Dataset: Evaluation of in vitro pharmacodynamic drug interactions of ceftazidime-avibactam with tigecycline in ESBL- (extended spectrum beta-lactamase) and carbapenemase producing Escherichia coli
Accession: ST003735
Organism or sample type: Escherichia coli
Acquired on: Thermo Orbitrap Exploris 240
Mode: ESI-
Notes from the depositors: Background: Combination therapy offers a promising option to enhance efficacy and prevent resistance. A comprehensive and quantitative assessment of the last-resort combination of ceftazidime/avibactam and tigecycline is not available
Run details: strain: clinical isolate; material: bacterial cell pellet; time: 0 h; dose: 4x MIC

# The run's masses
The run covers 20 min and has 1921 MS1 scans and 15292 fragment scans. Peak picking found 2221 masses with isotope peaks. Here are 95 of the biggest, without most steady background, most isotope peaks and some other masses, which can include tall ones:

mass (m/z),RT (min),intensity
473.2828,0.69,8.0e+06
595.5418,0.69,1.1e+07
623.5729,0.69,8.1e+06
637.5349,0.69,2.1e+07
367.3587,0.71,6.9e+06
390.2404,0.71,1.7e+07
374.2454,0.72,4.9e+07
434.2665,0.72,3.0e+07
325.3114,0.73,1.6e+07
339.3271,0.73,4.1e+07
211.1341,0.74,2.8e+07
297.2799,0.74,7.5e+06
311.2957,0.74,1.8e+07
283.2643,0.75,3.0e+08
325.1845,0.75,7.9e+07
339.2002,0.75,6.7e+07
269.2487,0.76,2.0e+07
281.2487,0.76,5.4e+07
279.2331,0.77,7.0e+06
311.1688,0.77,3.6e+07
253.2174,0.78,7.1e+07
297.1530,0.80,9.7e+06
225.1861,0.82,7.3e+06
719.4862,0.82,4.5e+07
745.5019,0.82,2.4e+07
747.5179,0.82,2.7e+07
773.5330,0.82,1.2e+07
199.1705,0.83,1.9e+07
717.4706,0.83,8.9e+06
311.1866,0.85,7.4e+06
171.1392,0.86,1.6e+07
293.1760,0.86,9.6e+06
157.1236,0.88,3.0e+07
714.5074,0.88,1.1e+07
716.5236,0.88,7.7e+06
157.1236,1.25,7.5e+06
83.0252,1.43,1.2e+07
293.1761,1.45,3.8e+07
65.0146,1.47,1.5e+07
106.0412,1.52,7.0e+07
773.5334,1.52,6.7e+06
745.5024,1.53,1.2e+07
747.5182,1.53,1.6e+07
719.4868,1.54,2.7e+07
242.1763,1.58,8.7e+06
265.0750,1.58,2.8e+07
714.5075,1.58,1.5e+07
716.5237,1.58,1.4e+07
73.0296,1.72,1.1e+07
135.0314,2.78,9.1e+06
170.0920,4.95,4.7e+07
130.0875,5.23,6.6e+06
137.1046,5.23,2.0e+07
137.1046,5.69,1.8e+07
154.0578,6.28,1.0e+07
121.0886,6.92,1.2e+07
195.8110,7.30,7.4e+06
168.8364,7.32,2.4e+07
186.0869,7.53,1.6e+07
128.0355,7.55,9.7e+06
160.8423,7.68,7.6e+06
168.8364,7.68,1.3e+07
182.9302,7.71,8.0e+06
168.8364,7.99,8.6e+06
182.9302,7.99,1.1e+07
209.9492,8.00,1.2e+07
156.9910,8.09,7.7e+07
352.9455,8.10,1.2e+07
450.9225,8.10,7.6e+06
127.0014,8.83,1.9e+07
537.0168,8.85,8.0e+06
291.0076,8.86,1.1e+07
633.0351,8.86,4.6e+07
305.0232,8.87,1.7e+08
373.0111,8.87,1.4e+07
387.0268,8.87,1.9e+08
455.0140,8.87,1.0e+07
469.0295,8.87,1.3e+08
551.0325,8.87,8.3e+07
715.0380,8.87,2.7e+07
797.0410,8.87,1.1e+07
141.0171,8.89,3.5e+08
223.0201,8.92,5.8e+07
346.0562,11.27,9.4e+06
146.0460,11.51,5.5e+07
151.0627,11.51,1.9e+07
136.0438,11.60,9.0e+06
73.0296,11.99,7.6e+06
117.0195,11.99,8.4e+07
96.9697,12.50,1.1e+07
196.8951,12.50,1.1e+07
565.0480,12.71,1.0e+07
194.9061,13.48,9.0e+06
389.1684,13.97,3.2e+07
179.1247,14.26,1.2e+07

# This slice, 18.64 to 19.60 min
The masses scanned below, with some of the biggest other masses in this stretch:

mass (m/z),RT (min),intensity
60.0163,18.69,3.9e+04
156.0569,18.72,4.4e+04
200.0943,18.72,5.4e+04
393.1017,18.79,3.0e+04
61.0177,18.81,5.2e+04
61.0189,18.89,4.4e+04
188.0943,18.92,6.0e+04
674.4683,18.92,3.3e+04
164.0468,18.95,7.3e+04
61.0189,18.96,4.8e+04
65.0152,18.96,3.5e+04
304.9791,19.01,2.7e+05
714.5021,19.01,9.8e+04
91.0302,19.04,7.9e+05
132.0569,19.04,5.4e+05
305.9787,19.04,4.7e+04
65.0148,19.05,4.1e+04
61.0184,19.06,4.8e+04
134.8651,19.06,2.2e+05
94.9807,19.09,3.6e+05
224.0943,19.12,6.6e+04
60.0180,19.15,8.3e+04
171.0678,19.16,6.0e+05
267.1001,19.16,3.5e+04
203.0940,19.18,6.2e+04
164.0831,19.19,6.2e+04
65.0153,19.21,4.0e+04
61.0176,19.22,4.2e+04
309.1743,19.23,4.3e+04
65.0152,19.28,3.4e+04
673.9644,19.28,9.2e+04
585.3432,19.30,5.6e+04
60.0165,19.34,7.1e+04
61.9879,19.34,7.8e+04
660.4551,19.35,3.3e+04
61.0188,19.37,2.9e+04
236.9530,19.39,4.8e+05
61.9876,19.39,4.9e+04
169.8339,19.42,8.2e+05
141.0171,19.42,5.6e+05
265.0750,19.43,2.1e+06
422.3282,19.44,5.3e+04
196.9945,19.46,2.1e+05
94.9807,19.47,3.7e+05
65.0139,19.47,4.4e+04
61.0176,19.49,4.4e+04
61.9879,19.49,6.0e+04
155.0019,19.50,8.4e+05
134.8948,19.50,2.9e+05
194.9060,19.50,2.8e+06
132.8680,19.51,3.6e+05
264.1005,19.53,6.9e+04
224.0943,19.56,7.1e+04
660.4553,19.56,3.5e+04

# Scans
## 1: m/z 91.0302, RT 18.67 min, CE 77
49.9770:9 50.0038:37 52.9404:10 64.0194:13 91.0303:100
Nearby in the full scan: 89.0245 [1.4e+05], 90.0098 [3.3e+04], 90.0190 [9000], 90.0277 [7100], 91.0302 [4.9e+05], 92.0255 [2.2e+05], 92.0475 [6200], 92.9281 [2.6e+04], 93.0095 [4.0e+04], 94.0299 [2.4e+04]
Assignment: Likely formula C5H4N2 ([M-H]-, ion C5H3N2-). (p = 0.94).
Fragment ions:
- 50.0038: C3N- (C2H3N lost)
- 64.0194: C4H2N- (HCN lost)
- 91.0303: C5H3N2- (precursor)
Chance of each structure for C5H4N2 [M-H]-:
- Pyrrole-2-carbonitrile, N#Cc1ccc[nH]1 0.26
- 1H-pyrrole-3-carbonitrile, N#Cc1cc[nH]c1 0.07
- 4-isocyanobuta-1,3-dien-1-imine, [C-]#[N+]C=CC=C=N 0.03
- none of these 0.64

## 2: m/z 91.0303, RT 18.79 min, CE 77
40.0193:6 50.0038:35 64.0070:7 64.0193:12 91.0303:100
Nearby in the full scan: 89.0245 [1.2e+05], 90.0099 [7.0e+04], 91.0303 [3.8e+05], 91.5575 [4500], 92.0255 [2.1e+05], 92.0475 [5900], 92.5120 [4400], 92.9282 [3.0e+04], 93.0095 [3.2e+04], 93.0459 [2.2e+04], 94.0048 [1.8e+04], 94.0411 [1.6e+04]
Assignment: Likely formula C5H4N2 ([M-H]-, ion C5H3N2-). (p = 0.98).
Fragment ions:
- 50.0038: C3N- (C2H3N lost)
- 64.0070: C3N2-•
- 64.0193: C4H2N- (HCN lost)
- 91.0303: C5H3N2- (precursor)
Chance of each structure for C5H4N2 [M-H]-:
- Pyrrole-2-carbonitrile, N#Cc1ccc[nH]1 0.08
- 1H-pyrrole-3-carbonitrile, N#Cc1cc[nH]c1 0.06
- none of these 0.86

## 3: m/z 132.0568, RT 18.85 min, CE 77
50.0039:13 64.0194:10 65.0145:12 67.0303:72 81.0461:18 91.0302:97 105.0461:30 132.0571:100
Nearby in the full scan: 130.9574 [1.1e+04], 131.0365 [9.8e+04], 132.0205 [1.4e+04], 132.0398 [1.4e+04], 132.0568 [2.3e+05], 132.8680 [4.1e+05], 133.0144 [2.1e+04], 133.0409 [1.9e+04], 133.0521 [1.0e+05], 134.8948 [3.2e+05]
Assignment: Likely formula C7H7N3 ([M-H]-, ion C7H6N3-). (p = 0.99).
Fragment ions:
- 50.0039: C3N- (C4H6N2 lost)
- 64.0194: C4H2N- (C3H4N2 lost)
- 65.0145: C3HN2- (C4H5N lost)
- 67.0303: C3H3N2- (C4H3N lost)
- 91.0302: C5H3N2- (C2H3N lost)
- 105.0461: C6H5N2- (HCN lost)
- 132.0571: C7H6N3- (precursor)
Chance of each structure for C7H7N3 [M-H]-:
- imidazo[1,2-a]pyridin-5-amine, Nc1cccc2nccn12 0.09
- 1-(1H-pyrrol-2-yl)imidazole, c1c[nH]c(-n2ccnc2)c1 0.08
- 1-(1H-pyrrol-3-yl)imidazole, c1cn(-c2cc[nH]c2)cn1 0.03
- none of these 0.80

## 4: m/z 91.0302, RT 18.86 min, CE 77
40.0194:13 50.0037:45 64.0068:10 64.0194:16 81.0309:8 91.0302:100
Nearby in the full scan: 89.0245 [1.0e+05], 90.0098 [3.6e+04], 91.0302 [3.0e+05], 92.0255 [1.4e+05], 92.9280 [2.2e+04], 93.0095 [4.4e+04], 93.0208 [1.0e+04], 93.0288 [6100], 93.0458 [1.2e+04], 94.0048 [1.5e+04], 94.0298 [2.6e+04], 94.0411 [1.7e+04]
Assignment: The ion is C5H3N2-. (p = 1.00).
Fragment ions:
- 50.0037: C3N- (C2H3N lost)
- 64.0068: C3N2-•
- 64.0194: C4H2N- (HCN lost)
- 91.0302: C5H3N2- (precursor)

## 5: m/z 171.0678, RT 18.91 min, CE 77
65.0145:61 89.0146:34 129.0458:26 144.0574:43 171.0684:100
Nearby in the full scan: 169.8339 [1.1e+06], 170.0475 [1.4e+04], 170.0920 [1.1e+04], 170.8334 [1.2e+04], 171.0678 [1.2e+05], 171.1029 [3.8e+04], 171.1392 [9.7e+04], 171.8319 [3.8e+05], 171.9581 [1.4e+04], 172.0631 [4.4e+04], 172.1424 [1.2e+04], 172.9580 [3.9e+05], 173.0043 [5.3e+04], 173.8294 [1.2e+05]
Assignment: Likely formula C9H8N4 ([M-H]-, ion C9H7N4-). (p = 0.98).
Fragment ions:
- 65.0145: C3HN2-
- 129.0458: C8H5N2- (CH2N2 lost)
- 144.0574: C8H6N3- (HCN lost)
- 171.0684: C9H7N4- (precursor)
Chance of each structure for C9H8N4 [M-H]-:
- 2-amino-4,6-dimethylpyridine-3,5-dicarbonitrile, Cc1nc(N)c(C#N)c(C)c1C#N 0.24
- none of these 0.76

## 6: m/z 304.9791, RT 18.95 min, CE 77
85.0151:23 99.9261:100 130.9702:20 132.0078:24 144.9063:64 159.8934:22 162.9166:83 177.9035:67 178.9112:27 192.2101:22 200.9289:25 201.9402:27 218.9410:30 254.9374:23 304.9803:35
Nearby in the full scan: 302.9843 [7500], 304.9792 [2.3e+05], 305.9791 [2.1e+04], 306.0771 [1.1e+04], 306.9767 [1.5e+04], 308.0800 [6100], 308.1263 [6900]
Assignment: Reads as inorganic or metal-containing ion. (p = 0.80)

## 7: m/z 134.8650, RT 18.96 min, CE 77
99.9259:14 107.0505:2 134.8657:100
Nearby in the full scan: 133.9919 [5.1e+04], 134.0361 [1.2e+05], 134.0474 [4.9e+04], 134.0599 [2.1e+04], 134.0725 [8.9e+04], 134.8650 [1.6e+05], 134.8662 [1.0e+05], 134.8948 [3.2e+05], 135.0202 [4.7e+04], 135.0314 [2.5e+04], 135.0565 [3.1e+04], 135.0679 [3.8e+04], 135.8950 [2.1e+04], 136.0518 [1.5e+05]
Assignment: Reads as inorganic or metal-containing ion. A better scan would help confirm this. (p = 0.78) The spectrum may be mixed.

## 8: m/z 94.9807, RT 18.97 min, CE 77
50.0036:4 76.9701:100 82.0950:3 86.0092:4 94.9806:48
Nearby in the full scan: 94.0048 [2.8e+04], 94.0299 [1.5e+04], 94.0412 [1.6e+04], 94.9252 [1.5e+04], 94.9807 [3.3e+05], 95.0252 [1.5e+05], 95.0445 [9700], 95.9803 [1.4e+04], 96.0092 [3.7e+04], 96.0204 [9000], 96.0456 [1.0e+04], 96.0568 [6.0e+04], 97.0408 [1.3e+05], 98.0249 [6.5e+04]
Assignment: The ion is CH3O3S-. A better scan would help confirm this. (p = 0.90).
Fragment ions:
- 76.9701: CHO2S- (H2O lost)
- 94.9806: CH3O3S- (precursor)
Chance of each structure for CH4O3S [M-H]-:
- Methanesulfonic acid, CS(=O)(=O)O 0.23
- C=S(=O)(O)O 0.03
- none of these 0.74

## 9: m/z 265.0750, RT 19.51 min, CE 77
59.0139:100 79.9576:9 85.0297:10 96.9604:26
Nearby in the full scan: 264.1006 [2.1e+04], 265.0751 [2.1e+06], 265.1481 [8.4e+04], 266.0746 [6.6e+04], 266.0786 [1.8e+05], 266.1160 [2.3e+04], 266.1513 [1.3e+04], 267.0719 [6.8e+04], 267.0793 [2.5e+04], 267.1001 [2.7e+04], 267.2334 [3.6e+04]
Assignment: The ion is C10H17O6S-. A better scan would help confirm this. (p = 0.90).
Fragment ions:
- 59.0139: C2H3O2-
- 85.0297: C4H5O2-
- 96.9604: HO4S-

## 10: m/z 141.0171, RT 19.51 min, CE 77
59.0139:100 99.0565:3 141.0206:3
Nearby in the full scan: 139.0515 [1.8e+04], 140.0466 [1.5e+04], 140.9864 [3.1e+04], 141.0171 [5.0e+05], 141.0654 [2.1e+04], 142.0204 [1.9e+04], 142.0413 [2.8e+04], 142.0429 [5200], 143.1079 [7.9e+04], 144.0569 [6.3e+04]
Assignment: Best ion formula, uncertain: C4H6NaO4-. This ion alone may not settle the call. (p = 0.77).
Fragment ions:
- 59.0139: C2H3O2- (C2H3NaO2 lost)

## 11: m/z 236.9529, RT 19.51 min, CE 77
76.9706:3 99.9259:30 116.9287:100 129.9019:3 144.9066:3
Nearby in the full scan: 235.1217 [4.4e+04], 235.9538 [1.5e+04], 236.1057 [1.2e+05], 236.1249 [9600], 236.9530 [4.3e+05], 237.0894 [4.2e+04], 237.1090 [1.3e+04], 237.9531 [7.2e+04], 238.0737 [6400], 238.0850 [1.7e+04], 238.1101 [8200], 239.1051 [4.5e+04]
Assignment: Reads as metal adduct ion. (p = 0.53)

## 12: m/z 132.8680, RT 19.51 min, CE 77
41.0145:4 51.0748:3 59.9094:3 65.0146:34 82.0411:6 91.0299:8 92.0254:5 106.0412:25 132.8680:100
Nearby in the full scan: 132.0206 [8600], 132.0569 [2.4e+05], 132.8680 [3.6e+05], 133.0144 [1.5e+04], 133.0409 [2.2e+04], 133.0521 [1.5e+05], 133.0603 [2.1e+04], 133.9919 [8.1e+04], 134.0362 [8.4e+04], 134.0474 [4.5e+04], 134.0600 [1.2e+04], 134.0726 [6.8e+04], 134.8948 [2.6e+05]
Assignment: No formula scored well. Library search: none.

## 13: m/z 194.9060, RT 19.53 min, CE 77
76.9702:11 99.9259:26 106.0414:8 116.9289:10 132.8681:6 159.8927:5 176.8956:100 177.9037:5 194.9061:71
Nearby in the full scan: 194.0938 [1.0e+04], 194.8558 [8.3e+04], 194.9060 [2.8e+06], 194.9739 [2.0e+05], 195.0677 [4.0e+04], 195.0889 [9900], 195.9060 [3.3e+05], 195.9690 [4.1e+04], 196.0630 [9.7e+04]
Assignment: Reads as inorganic or metal-containing ion. (p = 0.80)

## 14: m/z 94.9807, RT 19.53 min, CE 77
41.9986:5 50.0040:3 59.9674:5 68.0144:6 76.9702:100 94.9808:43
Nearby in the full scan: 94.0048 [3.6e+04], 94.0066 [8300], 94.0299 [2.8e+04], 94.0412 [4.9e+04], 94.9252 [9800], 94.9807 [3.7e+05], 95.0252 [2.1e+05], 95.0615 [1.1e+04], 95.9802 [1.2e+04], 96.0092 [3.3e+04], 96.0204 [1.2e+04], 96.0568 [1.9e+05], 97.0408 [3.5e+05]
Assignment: The ion is CH3O3S-. A better scan would help confirm this. (p = 0.90).
Fragment ions:
- 76.9702: CHO2S- (H2O lost)
- 94.9808: CH3O3S- (precursor)
Chance of each structure for CH4O3S [M-H]-:
- Methanesulfonic acid, CS(=O)(=O)O 0.10
- C=S(=O)(O)O 0.03
- none of these 0.87

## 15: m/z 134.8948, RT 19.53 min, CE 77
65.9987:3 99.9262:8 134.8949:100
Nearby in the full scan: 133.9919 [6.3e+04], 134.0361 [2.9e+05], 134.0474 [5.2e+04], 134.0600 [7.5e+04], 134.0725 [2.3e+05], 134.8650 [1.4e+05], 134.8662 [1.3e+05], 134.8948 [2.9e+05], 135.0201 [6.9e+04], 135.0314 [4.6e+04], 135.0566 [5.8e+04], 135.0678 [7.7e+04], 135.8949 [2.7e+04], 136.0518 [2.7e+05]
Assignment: Reads as inorganic or metal-containing ion. A better scan would help confirm this. (p = 0.78) The spectrum may be mixed.

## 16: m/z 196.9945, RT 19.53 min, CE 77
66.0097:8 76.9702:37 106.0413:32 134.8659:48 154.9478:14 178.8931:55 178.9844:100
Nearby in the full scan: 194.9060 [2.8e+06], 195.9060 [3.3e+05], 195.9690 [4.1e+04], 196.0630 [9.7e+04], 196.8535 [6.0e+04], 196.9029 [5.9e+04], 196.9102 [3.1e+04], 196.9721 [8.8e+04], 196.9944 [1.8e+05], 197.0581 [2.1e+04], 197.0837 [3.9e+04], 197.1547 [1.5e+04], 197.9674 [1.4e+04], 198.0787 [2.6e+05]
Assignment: Reads as inorganic or metal-containing ion. (p = 0.80) The spectrum may be mixed.

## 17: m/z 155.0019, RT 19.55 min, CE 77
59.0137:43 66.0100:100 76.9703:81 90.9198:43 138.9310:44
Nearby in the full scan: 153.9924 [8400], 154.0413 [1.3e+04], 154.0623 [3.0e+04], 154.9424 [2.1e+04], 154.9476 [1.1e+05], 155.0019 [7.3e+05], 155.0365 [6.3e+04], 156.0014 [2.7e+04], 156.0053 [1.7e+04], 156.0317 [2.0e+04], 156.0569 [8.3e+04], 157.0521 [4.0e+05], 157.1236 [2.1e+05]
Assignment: Best ion formula, uncertain: C3H7O5S-. A better scan would help confirm this.

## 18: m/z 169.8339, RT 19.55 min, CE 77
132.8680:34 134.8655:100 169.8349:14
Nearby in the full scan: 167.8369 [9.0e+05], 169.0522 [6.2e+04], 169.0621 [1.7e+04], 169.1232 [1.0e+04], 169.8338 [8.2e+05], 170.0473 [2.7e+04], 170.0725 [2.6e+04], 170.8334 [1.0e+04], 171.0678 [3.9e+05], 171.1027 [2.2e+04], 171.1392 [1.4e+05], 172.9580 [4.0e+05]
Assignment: Reads as inorganic or metal-containing ion. A better scan would help confirm this. (p = 0.78)

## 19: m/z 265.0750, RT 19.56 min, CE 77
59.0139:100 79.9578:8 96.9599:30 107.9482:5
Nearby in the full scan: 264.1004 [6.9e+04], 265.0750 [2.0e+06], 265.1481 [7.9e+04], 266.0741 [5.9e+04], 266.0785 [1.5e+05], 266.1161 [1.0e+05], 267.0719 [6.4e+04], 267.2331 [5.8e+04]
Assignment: The ion is C10H17O6S-. A better scan would help confirm this. (p = 0.92).
Fragment ions:
- 59.0139: C2H3O2-
- 96.9599: HO4S-

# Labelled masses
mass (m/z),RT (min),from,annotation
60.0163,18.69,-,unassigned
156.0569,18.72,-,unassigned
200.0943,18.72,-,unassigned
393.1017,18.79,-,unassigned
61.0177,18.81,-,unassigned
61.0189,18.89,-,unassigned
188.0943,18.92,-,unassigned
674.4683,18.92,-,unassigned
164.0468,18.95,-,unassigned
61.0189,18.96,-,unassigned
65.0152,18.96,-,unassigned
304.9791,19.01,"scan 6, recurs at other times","probably an inorganic or metal-containing ion (perhaps background, or a peak's tail)"
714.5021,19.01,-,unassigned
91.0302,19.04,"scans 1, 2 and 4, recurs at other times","probably C5H4N2 [M-H]- (perhaps background, or a peak's tail)"
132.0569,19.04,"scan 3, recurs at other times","probably C7H7N3 [M-H]- (perhaps background, or a peak's tail)"
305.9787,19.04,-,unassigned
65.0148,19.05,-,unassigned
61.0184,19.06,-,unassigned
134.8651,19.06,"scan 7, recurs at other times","probably an inorganic or metal-containing ion (perhaps background, or a peak's tail)"
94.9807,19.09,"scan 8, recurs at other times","probably CH3O3S- (perhaps background, or a peak's tail)"
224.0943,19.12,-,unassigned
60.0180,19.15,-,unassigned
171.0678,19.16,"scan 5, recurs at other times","probably C9H8N4 [M-H]- (perhaps background, or a peak's tail)"
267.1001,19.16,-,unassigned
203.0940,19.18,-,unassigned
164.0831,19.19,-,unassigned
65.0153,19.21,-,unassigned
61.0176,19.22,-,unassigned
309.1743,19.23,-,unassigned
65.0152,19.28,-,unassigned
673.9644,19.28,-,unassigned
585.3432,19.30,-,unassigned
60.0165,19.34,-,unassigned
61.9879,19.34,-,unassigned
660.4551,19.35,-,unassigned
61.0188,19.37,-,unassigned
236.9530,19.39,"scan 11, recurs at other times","probably a metal adduct ion (perhaps background, or a peak's tail)"
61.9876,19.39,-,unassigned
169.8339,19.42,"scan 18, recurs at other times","probably an inorganic or metal-containing ion (perhaps background, or a peak's tail)"
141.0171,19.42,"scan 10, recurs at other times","tentatively C4H6NaO4- (perhaps background, or a peak's tail)"
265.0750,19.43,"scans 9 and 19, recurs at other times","probably C10H17O6S- (perhaps background, or a peak's tail)"
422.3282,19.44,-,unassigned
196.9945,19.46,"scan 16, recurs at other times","probably an inorganic or metal-containing ion (perhaps background, or a peak's tail)"
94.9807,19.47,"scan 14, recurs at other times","probably CH3O3S- (perhaps background, or a peak's tail)"
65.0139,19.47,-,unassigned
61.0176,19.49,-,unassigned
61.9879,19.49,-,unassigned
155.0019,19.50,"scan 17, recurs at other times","tentatively C3H7O5S- (perhaps background, or a peak's tail)"
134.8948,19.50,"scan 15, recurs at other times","probably an inorganic or metal-containing ion (perhaps background, or a peak's tail)"
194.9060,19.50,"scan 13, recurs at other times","probably an inorganic or metal-containing ion (perhaps background, or a peak's tail)"
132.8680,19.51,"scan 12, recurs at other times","unassigned (perhaps background, or a peak's tail)"
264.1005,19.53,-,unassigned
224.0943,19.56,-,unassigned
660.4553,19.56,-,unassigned